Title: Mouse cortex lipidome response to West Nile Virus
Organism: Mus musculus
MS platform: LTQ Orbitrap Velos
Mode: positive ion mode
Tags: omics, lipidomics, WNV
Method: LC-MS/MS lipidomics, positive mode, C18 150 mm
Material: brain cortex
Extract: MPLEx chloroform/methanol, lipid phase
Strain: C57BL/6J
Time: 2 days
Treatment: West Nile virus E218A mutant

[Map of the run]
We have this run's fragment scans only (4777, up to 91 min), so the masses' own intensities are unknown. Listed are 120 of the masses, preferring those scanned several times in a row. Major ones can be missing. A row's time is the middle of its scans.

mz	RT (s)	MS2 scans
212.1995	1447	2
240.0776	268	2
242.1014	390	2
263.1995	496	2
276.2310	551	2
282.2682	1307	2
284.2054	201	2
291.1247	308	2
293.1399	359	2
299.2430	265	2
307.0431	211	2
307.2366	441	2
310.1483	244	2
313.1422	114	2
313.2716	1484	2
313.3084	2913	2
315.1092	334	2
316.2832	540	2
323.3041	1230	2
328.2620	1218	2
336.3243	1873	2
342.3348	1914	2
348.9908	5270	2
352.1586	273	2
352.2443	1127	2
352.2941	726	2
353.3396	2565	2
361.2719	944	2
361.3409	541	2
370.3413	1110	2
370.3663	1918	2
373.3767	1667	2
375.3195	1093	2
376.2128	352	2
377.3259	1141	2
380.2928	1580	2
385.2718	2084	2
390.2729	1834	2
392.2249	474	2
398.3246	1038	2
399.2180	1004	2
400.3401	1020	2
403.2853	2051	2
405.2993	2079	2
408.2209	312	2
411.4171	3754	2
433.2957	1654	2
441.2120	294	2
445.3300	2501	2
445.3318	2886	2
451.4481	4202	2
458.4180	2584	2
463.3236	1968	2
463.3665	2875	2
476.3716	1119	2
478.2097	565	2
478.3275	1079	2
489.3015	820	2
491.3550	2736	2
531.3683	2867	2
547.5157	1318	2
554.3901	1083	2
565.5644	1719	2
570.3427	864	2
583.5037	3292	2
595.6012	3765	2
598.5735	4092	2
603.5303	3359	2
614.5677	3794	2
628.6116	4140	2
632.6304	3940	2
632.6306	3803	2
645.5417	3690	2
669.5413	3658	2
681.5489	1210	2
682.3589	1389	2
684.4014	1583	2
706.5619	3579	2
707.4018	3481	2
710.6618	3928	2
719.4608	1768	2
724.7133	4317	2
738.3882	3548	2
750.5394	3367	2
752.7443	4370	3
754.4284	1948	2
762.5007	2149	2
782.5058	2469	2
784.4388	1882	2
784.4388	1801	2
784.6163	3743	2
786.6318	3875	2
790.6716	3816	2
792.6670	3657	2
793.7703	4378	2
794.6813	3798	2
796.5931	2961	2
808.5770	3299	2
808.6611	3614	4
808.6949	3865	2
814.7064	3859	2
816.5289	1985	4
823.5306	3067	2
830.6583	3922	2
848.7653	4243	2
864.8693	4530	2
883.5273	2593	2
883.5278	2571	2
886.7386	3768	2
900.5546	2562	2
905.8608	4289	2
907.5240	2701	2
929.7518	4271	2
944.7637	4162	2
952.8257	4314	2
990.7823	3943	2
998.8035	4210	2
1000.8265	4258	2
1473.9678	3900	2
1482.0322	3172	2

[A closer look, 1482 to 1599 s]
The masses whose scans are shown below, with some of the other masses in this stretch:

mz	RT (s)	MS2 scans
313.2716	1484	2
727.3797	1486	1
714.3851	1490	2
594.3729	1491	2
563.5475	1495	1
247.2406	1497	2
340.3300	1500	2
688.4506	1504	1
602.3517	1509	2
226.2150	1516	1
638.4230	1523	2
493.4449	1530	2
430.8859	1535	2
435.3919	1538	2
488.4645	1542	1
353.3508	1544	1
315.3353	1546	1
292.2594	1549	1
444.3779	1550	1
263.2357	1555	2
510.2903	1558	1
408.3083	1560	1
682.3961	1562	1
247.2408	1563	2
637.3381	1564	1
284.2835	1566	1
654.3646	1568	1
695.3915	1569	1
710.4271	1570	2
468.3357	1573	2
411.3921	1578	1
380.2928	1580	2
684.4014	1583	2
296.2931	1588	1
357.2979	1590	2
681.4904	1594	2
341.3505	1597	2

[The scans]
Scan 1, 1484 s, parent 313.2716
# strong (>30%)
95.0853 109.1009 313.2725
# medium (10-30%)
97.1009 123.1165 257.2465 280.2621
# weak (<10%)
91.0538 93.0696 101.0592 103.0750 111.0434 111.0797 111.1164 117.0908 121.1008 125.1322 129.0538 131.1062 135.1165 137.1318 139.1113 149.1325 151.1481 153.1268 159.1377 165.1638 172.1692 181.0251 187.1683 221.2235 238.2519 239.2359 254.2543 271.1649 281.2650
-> Fragment formulas: 257.2465 C16H33O2+, 109.1009 C8H13+, 97.1009 C7H13+, 95.0853 C7H11+. Probably MG 16:0, C19H38O4, as [M+H-H2O]+.

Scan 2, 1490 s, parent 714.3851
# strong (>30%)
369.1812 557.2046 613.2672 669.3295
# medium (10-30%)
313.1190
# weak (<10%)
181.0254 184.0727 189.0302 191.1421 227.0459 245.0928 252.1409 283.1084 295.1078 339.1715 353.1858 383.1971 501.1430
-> Precursor loses C2H7N to 669.3295. Candidate ion formulas, none certain: C30H61NNaO16+ 0.14. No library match.

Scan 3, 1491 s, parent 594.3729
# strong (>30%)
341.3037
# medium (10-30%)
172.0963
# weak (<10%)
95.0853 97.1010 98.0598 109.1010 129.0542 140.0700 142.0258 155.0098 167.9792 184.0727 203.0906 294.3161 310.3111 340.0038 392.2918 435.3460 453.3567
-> A weak lead: PE 24:1;O, C29H56NO9P, [M+H]+.

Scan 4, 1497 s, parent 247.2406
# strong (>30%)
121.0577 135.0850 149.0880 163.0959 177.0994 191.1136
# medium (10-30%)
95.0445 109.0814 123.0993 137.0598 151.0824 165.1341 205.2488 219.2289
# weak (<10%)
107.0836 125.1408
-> Ion formula C18H31+; adduct and structure open. This scan alone may not settle the call. Some main peaks are unassigned, so the spectrum may be mixed.

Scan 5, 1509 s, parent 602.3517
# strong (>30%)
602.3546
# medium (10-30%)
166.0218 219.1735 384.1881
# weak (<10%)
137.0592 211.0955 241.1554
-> Assigned product ions: 384.1881 C19H27N3NaO4+, 241.1554 C15H22NaO+, 219.1735 C15H23O+, 166.0218 C4H5N3NaO3+. Likely Cn1c(=O)n(Cc2cc(C(C)(C)C)c(O)c(C(C)(C)C)c2)c(=O)n(Cc2cc(C(C)(C)C)c(O)c(C(C)(C)C)c2)c1=O (C34H49N3O5, [M+Na]+).
Structure candidates for C34H49N3O5 [M+Na]+, most likely first: Cn1c(=O)n(Cc2cc(C(C)(C)C)c(O)c(C(C)(C)C)c2)c(=O)n(Cc2cc(C(C)(C)C)c(O)c(C(C)(C)C)c2)c1=O (77%); none of these (23%)

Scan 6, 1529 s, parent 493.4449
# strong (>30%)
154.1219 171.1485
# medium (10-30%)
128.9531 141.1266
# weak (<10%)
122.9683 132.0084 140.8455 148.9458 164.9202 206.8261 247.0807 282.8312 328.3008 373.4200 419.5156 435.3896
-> By mass alone: 171.1485 C9H19N2O+, 154.1219 C9H16NO+. Candidate ion formulas, none certain: C29H57N4O2+ 0.08. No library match.

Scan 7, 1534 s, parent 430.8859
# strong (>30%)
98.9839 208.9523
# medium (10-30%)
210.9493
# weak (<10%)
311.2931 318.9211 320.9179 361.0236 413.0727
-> Likely inorganic or metal-containing ion.

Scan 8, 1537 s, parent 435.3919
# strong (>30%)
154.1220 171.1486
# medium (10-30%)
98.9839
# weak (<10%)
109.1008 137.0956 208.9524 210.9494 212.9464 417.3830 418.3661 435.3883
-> Peaks explained: 418.3661 C27H48NO2+, 171.1486 C9H19N2O+, 154.1220 C9H16NO+. Ion formula C27H51N2O2+; adduct and structure open.

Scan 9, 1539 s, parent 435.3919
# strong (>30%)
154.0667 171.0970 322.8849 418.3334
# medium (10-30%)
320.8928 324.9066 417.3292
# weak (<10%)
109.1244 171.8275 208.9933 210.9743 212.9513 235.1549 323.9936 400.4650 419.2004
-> Ion formula C27H51N2O2+; adduct and structure open. This scan alone may not settle the call. Some main peaks are unassigned, so the spectrum may be mixed.

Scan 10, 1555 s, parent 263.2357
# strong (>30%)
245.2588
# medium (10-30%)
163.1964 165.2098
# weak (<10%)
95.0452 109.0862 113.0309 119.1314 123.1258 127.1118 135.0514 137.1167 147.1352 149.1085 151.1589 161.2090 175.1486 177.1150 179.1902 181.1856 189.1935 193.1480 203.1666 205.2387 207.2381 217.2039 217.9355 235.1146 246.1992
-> Ion formula C18H31O+; adduct and structure open. This scan alone may not settle the call. Some main peaks are unassigned, so the spectrum may be mixed.

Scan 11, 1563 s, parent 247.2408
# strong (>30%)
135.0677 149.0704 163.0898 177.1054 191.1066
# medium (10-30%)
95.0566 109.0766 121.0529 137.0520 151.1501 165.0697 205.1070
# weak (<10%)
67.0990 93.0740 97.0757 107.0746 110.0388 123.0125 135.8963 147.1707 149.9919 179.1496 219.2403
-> Ion formula C18H31+; adduct and structure open. This scan alone may not settle the call. Some main peaks are unassigned, so the spectrum may be mixed.

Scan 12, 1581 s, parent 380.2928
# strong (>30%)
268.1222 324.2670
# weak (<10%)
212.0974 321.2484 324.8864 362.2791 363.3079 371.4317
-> Ion formula C26H38NO+; adduct and structure open. This scan alone may not settle the call.

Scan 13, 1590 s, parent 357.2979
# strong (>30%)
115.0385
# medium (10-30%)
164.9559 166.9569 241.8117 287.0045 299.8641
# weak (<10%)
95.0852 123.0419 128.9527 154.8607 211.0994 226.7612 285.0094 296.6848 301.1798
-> C21H41O4+; most likely C21H40O4 as [M+H]+. No structure assigned. Class: Fatty Acyls.
Structure candidates for C21H40O4 [M+H]+, most likely first: 5-hexadecoxy-5-oxopentanoic acid, CCCCCCCCCCCCCCCCOC(=O)CCCC(=O)O (6%); bis(2-ethylhexyl) pentanedioate, CCCCC(CC)COC(=O)CCCC(=O)OCC(CC)CCCC (4%); none of these (90%)

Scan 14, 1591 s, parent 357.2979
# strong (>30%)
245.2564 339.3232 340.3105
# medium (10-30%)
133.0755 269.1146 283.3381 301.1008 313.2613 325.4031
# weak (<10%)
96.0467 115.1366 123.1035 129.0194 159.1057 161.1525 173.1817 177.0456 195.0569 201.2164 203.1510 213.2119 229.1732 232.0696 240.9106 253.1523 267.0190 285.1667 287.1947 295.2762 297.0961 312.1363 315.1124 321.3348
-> Tentative composition C21H41O4+. This scan alone may not settle the call. Some main peaks are unassigned, so the spectrum may be mixed.

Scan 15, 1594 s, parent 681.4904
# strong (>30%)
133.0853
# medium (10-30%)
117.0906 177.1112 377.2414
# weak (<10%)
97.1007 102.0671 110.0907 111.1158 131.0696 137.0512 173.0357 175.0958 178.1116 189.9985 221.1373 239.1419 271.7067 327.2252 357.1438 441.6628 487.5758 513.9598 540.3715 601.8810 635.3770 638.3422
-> By mass alone: 133.0853 C6H13O3+, 117.0906 C6H13O2+, 97.1007 C7H13+. Commonly read as 133.0853 (polyethylene glycol unit), though other structures fit. No confident formula. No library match.

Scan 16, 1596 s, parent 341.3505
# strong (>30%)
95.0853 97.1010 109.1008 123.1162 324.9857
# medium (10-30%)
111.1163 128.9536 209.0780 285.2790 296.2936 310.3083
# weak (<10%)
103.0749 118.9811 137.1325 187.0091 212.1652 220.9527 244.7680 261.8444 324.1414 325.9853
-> Precursor loses CH5N to 310.3083, C2H7N to 296.2936. Assigned ions: 123.1162 C9H15+, 109.1008 C8H13+, 97.1010 C7H13+, 95.0853 C7H11+. Tentative composition C21H45N2O+.
Structure candidates for C21H44N2O [M+H]+, most likely first: N-[3-(dimethylamino)propyl]hexadecanamide, CCCCCCCCCCCCCCCC(=O)NCCCN(C)C (15%); none of these (85%)

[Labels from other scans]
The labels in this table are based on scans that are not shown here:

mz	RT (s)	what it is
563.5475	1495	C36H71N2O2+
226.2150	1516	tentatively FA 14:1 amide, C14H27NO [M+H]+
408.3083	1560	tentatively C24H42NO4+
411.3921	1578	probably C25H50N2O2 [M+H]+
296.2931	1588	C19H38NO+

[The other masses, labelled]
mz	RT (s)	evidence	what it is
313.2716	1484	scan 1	likely MG 16:0, C19H38O4 [M+H-H2O]+
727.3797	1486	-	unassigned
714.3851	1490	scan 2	unassigned
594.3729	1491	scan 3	tentatively PE 24:1;O, C29H56NO9P [M+H]+
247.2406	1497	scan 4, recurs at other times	probably C18H31+ (the spectrum may be mixed) (perhaps background, or a peak's tail)
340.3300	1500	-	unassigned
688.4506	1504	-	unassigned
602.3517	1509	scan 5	likely Cn1c(=O)n(Cc2cc(C(C)(C)C)c(O)c(C(C)(C)C)c2)c(=O)n(Cc2cc(C(C)(C)C)c(O)c(C(C)(C)C)c2)c1=O, C34H49N3O5 [M+Na]+, usually a lab contaminant
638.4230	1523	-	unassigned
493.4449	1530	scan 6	unassigned
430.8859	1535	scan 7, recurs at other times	probably an inorganic or metal-containing ion (perhaps background, or a peak's tail)
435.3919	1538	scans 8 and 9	C27H51N2O2+
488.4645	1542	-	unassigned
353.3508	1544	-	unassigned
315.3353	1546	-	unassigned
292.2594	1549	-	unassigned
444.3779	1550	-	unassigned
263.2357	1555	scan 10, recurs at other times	probably C18H31O+ (the spectrum may be mixed) (perhaps background, or a peak's tail)
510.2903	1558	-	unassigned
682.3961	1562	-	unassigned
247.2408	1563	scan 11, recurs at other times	probably C18H31+ (the spectrum may be mixed) (perhaps background, or a peak's tail)
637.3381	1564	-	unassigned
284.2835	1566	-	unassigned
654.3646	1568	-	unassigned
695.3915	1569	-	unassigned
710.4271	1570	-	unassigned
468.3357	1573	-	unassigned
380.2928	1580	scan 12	probably C26H38NO+
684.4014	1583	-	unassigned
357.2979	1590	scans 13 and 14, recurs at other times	probably C21H40O4 [M+H]+ (perhaps background, or a peak's tail)
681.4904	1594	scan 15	unassigned
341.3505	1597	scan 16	tentatively C21H45N2O+